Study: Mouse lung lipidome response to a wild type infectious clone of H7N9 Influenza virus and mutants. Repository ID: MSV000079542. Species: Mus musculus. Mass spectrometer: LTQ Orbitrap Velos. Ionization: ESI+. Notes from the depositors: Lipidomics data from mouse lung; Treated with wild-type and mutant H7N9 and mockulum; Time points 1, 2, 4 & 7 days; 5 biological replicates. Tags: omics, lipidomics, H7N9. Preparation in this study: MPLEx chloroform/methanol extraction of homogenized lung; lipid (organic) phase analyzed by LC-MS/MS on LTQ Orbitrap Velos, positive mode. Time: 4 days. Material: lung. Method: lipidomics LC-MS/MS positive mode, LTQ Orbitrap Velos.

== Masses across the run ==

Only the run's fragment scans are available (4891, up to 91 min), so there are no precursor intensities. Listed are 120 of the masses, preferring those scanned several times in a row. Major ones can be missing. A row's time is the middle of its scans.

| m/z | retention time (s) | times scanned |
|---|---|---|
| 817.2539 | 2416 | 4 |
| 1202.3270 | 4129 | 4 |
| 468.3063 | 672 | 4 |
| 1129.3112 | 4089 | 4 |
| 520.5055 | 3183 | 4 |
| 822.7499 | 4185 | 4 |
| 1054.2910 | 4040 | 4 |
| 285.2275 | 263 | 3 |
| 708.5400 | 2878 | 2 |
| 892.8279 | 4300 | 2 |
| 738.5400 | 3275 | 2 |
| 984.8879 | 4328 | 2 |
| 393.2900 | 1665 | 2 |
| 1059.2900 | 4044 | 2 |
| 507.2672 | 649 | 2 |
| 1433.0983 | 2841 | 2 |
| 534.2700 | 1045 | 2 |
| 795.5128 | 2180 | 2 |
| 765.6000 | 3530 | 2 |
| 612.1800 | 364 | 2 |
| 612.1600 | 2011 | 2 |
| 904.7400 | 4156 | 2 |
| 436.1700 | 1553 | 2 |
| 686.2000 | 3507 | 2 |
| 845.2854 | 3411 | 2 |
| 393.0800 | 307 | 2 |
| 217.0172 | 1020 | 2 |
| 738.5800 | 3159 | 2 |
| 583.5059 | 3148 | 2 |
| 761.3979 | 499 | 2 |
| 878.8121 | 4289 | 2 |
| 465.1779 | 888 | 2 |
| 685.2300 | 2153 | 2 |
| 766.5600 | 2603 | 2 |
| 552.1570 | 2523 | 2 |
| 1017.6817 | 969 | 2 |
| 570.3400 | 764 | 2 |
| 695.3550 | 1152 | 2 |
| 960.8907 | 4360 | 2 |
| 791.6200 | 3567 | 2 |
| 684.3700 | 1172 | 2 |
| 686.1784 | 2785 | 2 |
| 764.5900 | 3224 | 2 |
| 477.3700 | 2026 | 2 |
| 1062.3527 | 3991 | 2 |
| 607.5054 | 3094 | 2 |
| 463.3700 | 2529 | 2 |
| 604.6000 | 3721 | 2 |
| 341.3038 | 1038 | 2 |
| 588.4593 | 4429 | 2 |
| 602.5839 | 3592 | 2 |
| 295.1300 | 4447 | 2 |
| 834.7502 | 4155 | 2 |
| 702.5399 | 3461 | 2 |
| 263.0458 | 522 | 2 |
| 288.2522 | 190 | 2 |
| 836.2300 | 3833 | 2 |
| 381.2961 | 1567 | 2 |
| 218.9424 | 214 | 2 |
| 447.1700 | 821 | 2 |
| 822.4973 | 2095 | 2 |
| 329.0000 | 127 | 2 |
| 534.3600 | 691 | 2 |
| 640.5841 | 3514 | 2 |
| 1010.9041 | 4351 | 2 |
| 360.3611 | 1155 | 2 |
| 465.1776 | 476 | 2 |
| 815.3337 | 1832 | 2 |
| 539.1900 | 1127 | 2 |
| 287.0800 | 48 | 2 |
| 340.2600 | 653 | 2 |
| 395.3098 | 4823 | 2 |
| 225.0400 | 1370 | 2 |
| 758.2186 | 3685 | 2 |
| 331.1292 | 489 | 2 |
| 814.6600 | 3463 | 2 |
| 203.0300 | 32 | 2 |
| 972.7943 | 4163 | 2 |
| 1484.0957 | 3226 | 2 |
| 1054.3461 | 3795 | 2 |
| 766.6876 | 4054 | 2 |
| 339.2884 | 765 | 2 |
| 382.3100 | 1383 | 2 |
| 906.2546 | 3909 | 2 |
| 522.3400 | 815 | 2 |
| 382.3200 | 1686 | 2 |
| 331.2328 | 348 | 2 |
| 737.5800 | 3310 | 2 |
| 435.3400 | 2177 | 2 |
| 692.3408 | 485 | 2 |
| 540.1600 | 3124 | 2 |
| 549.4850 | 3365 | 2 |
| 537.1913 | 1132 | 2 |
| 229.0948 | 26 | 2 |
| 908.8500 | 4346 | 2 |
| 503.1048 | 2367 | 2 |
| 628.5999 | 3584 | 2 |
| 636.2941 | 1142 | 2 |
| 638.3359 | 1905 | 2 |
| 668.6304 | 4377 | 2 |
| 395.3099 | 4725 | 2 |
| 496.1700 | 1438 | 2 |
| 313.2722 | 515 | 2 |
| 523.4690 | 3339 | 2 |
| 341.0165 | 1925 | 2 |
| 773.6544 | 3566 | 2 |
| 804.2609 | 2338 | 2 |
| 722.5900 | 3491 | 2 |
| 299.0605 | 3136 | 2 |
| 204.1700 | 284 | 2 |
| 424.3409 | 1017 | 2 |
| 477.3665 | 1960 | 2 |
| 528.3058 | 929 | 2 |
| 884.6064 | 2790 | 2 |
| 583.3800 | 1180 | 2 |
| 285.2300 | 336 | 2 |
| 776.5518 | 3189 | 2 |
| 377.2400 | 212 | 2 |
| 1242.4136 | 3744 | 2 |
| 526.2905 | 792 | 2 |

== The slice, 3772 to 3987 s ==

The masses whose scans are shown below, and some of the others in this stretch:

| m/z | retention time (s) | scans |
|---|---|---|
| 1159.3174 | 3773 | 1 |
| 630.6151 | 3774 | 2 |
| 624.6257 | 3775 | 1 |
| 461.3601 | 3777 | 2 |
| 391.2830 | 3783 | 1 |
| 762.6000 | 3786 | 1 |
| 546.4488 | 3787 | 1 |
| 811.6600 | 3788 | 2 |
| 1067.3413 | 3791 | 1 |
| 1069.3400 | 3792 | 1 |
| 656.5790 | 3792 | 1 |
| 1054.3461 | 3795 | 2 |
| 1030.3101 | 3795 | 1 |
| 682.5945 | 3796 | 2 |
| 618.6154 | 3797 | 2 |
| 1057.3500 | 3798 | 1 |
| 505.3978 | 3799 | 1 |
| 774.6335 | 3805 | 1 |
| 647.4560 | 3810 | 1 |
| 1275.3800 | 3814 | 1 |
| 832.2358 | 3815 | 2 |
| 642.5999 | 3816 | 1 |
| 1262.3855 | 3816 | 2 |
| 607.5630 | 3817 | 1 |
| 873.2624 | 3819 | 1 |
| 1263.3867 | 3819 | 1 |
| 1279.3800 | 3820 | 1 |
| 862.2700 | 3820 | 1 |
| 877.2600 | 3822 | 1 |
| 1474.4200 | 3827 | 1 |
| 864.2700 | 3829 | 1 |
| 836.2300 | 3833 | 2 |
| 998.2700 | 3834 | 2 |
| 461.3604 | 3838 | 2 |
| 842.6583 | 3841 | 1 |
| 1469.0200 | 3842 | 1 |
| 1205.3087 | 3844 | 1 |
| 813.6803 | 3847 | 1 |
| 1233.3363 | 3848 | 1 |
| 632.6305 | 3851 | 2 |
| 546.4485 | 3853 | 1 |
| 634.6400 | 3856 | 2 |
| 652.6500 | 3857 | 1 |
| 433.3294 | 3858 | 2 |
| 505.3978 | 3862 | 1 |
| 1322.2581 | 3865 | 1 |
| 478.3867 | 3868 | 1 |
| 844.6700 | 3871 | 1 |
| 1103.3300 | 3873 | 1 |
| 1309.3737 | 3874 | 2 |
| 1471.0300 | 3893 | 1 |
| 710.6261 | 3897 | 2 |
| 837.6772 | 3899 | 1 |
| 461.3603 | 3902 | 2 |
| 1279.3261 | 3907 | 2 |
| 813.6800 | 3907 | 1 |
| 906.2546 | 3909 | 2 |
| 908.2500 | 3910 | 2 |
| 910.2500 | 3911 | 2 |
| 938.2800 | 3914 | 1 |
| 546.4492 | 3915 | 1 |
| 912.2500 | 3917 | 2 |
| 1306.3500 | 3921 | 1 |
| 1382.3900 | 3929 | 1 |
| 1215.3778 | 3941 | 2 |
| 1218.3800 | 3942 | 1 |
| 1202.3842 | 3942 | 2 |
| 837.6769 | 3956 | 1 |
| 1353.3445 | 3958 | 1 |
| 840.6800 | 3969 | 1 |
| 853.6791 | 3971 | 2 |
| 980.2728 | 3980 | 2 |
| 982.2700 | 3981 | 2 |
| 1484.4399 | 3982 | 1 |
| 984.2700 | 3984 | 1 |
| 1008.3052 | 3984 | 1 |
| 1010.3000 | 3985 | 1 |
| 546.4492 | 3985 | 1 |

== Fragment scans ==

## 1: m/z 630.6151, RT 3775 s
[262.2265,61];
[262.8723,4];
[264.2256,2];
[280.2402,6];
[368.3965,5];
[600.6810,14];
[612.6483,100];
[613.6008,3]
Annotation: Composition C42H80NO2+; not identified further. A better scan would help confirm this. Much of the strong signal is not assigned to this ion.

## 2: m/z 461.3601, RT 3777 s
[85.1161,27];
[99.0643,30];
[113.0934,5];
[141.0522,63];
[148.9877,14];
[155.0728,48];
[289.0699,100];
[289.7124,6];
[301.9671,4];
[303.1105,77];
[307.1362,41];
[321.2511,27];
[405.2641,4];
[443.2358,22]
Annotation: Composition C29H49O4+; not identified further. A better scan would help confirm this. Much of the strong signal is not assigned to this ion.

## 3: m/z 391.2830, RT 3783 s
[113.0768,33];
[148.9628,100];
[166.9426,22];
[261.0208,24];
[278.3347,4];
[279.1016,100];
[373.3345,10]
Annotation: Tentative composition C24H39O4+. A better scan would help confirm this. Much of the strong signal is not assigned to this ion.

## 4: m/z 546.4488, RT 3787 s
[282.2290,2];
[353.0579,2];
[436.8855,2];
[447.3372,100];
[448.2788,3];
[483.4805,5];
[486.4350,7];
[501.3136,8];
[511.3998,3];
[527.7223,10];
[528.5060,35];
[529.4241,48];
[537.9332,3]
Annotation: Tentative composition C34H60NO4+.

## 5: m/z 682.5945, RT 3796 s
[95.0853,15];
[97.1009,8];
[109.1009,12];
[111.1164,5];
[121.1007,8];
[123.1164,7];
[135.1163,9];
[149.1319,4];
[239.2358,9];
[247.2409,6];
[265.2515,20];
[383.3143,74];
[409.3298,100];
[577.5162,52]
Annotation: Likely formula C41H76O6 ([M+NH4]+, ion C41H80NO6+). Likely class: Glycerolipids.
Peak assignments: 577.5162 C37H69O4+ (loss of C4H11NO2); 409.3298 C25H45O4+; 383.3143 C23H43O4+; 265.2515 C18H33O+; 247.2409 C18H31+; 239.2358 C16H31O+; 135.1163 C10H15+; 123.1164 C9H15+; 121.1007 C9H13+; 111.1164 C8H15+; 109.1009 C8H13+; 97.1009 C7H13+; 95.0853 C7H11+

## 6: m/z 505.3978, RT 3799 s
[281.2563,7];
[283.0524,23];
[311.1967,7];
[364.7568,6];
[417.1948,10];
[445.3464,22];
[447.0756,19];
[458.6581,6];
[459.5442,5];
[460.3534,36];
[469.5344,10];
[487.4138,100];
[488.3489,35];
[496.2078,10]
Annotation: Reads as siloxane background ion. A better scan would help confirm this.

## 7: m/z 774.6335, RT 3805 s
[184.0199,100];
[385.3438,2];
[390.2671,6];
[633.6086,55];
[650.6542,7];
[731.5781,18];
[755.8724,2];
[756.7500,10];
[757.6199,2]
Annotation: Tentative composition C44H89NO7P+. Much of the strong signal is not assigned to this ion.

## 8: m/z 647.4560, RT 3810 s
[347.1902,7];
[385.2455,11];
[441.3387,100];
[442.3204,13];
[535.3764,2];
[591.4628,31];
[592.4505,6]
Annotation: Composition C42H64O3P+; not identified further. A better scan would help confirm this.

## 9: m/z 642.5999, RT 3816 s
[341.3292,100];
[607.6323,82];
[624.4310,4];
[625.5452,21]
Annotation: Composition C39H80NO5+; not identified further. Much of the strong signal is not assigned to this ion.

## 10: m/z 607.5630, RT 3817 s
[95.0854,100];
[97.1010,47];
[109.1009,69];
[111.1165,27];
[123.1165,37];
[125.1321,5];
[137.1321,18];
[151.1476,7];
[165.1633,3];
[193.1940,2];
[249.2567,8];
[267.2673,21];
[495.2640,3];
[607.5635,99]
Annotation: Composition C39H75O4+; not identified further. Likely class: Glycerolipids.
Peak assignments: 607.5635 C39H75O4+ precursor; 267.2673 C18H35O+; 249.2567 C18H33+; 151.1476 C11H19+; 137.1321 C10H17+; 125.1321 C9H17+; 123.1165 C9H15+; 111.1165 C8H15+; 109.1009 C8H13+; 97.1010 C7H13+; 95.0854 C7H11+

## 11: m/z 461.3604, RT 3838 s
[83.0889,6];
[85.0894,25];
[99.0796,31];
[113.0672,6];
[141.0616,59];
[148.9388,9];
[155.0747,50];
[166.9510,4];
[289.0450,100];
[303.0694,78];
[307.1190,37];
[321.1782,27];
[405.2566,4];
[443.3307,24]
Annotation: Tentative composition C29H49O4+. Much of the strong signal is not assigned to this ion.

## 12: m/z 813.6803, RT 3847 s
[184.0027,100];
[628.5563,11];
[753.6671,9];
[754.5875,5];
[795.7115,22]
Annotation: Tentative composition C47H94N2O6P+. A better scan would help confirm this.

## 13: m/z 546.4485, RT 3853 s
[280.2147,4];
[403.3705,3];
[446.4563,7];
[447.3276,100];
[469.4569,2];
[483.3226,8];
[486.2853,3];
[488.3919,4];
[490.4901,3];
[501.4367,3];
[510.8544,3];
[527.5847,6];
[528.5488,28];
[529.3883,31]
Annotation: Tentative composition C34H60NO4+. A better scan would help confirm this. Much of the strong signal is not assigned to this ion.

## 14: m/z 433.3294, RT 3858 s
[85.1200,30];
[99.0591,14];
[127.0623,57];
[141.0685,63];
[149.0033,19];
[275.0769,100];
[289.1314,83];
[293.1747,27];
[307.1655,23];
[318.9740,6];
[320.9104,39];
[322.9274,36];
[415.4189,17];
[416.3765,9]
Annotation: Tentative composition C27H45O4+. Much of the strong signal is not assigned to this ion.

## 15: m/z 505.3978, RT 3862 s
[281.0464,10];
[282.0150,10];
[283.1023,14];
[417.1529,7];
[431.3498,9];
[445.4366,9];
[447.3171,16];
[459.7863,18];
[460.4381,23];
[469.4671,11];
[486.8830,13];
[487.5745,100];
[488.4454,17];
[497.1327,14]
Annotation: Tentative composition C30H53N2O4+. A better scan would help confirm this. Much of the strong signal is not assigned to this ion.

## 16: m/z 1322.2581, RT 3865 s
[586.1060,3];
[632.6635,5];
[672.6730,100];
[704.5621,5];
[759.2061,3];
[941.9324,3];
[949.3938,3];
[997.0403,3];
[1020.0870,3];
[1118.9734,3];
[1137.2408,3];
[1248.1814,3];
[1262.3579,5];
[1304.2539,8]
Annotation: Tentative composition C84H166N2NaO6+. This ion alone may not settle the call. Much of the strong signal is not assigned to this ion.

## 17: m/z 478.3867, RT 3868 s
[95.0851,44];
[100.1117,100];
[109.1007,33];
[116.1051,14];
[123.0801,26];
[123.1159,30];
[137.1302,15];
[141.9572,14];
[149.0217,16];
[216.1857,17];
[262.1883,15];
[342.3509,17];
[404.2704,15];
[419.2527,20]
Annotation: Tentative composition C29H52NO4+.
Peak assignments: 216.1857 C16H24+•; 123.1159 C9H15+; 123.0801 C8H11O+; 109.1007 C8H13+; 100.1117 C6H14N+; 95.0851 C7H11+

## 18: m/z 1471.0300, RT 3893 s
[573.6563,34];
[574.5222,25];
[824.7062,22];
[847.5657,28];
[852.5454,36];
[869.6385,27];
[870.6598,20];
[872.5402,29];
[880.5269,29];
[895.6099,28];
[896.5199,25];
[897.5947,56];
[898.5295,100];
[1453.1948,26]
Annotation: Tentative composition C81H150NO17P2+. Much of the strong signal is not assigned to this ion.

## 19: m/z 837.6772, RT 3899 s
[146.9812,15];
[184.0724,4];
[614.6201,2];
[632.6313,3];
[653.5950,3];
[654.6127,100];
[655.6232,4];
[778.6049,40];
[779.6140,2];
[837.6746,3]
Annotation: Probably SM 42:1;O2, C47H95N2O6P, as [M+Na]+.
Peak assignments: 837.6746 C47H95N2NaO6P+ precursor; 778.6049 C44H86NNaO6P+ (loss of C3H9N); 654.6127 C42H81NNaO2+ (loss of C5H14NO4P); 146.9812 C2H5NaO4P+

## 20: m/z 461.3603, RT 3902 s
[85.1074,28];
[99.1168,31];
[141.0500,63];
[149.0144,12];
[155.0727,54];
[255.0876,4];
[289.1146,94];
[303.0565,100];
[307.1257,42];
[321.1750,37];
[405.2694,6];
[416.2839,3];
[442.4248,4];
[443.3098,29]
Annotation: Composition C29H49O4+; not identified further. A better scan would help confirm this. Much of the strong signal is not assigned to this ion.

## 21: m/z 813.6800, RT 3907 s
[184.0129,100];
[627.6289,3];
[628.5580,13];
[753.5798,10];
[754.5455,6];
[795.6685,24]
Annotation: Tentative composition C47H94N2O6P+. A better scan would help confirm this.
Peak assignments: 795.6685 C47H92N2O5P+ (loss of H2O)

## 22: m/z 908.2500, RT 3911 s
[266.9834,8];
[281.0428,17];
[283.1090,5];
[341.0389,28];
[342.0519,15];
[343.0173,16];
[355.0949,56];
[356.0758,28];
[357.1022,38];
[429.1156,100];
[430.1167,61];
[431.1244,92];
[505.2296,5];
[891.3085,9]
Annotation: Reads as siloxane background ion. A better scan would help confirm this.

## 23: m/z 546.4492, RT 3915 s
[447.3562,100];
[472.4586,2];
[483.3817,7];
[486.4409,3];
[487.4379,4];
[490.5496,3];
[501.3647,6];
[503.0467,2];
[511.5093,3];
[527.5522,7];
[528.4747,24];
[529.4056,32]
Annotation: Tentative composition C34H60NO4+. A better scan would help confirm this. Much of the strong signal is not assigned to this ion.

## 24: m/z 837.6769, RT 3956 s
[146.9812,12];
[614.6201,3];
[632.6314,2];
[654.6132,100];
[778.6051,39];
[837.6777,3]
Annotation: Probably SM 42:1;O2, C47H95N2O6P, as [M+Na]+.
Peak assignments: 837.6777 C47H95N2NaO6P+ precursor; 778.6051 C44H86NNaO6P+ (loss of C3H9N); 146.9812 C2H5NaO4P+

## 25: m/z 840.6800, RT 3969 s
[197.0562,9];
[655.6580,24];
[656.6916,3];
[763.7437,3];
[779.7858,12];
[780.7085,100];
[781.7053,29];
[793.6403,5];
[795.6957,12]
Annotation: Tentative composition C49H95NO7P+. A better scan would help confirm this.

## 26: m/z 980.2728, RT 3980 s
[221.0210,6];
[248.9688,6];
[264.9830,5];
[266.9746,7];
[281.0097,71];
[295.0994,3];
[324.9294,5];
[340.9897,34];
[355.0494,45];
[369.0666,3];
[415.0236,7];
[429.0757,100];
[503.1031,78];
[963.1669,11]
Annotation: Reads as siloxane background ion. A better scan would help confirm this.

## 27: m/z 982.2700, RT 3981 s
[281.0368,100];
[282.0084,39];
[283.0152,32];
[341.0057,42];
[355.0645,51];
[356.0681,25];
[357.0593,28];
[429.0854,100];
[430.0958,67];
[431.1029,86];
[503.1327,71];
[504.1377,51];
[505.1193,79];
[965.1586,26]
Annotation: Reads as siloxane background ion. A better scan would help confirm this.

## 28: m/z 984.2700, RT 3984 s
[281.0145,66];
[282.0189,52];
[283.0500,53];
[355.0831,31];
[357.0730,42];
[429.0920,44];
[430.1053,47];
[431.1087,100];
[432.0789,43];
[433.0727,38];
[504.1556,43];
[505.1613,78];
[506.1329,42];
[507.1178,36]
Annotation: Reads as siloxane background ion. A better scan would help confirm this.

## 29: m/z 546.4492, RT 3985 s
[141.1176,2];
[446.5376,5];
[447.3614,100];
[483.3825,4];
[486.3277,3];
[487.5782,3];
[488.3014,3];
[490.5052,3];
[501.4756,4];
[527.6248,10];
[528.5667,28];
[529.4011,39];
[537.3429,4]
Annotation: Tentative composition C34H60NO4+.
Peak assignments: 447.3614 C32H47O+

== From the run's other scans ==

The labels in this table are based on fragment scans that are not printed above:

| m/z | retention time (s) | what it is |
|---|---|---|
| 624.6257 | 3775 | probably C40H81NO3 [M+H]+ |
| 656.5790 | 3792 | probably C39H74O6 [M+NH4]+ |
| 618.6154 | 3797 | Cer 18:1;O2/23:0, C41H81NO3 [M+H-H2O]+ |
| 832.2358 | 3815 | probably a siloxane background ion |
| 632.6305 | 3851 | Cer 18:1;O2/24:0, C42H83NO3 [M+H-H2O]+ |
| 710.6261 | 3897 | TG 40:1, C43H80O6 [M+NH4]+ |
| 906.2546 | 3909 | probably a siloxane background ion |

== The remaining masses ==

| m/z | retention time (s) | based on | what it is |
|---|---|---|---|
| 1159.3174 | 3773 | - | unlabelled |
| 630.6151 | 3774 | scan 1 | probably C42H80NO2+ (the spectrum may be mixed) |
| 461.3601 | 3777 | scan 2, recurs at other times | probably C29H49O4+ (the spectrum may be mixed) (perhaps background, or a peak's tail) |
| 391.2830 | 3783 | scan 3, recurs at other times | tentatively C24H39O4+ (the spectrum may be mixed) (perhaps background, or a peak's tail) |
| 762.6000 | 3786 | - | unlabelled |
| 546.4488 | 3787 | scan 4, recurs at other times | tentatively C34H60NO4+ (perhaps background, or a peak's tail) |
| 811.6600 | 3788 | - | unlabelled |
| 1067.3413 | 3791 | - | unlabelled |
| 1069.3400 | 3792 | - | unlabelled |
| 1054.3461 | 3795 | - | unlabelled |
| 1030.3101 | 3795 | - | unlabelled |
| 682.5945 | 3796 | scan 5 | probably C41H76O6 [M+NH4]+ |
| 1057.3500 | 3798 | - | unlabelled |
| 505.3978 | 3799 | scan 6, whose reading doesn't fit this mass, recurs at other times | unlabelled (perhaps background, or a peak's tail) |
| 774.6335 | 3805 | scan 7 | tentatively C44H89NO7P+ (the spectrum may be mixed) |
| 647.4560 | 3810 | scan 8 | probably C42H64O3P+ |
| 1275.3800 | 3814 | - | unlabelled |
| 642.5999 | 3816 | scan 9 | probably C39H80NO5+ (the spectrum may be mixed) |
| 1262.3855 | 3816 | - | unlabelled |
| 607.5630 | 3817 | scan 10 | C39H75O4+ |
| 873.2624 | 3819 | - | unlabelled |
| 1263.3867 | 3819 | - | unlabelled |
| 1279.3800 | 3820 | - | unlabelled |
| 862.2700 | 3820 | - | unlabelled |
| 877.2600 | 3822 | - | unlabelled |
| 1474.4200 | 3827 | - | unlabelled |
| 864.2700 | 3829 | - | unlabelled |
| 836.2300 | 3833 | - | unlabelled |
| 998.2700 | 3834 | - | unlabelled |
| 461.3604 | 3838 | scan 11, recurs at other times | tentatively C29H49O4+ (the spectrum may be mixed) (perhaps background, or a peak's tail) |
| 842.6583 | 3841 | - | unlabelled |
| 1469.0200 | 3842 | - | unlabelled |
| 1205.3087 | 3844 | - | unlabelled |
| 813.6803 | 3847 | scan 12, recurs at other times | tentatively C47H94N2O6P+ (perhaps background, or a peak's tail) |
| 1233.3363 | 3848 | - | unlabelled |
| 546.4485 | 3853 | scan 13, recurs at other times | tentatively C34H60NO4+ (the spectrum may be mixed) (perhaps background, or a peak's tail) |
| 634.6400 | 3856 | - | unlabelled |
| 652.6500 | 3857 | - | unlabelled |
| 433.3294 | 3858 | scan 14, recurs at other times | tentatively C27H45O4+ (the spectrum may be mixed) (perhaps background, or a peak's tail) |
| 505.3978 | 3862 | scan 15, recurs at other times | tentatively C30H53N2O4+ (the spectrum may be mixed) (perhaps background, or a peak's tail) |
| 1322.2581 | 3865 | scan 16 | tentatively C84H166N2NaO6+ (the spectrum may be mixed) |
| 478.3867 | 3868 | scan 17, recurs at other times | tentatively C29H52NO4+ (perhaps background, or a peak's tail) |
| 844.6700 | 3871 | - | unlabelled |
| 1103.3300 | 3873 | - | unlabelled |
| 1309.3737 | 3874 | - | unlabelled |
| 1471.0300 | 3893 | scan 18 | tentatively C81H150NO17P2+ (the spectrum may be mixed) |
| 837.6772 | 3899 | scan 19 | likely SM 42:1;O2, C47H95N2O6P [M+Na]+ |
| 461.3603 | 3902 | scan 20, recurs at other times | probably C29H49O4+ (the spectrum may be mixed) (perhaps background, or a peak's tail) |
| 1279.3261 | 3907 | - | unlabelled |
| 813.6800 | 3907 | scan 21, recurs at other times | tentatively C47H94N2O6P+ (perhaps background, or a peak's tail) |
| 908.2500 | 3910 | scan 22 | probably a siloxane background ion |
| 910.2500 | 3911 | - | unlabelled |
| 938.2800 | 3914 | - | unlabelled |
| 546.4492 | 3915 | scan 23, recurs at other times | tentatively C34H60NO4+ (the spectrum may be mixed) (perhaps background, or a peak's tail) |
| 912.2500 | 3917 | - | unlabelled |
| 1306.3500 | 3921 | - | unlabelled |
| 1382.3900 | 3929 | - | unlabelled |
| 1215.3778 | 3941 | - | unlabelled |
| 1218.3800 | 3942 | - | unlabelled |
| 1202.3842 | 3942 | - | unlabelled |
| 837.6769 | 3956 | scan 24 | likely SM 42:1;O2, C47H95N2O6P [M+Na]+ |
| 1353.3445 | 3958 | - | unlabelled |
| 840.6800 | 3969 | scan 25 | tentatively C49H95NO7P+ |
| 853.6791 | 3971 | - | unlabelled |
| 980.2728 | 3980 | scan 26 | probably a siloxane background ion |
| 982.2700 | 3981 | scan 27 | probably a siloxane background ion |
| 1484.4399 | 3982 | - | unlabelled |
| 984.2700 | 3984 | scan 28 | probably a siloxane background ion |
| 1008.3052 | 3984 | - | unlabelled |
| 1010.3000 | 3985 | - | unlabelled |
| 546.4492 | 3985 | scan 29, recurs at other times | tentatively C34H60NO4+ (perhaps background, or a peak's tail) |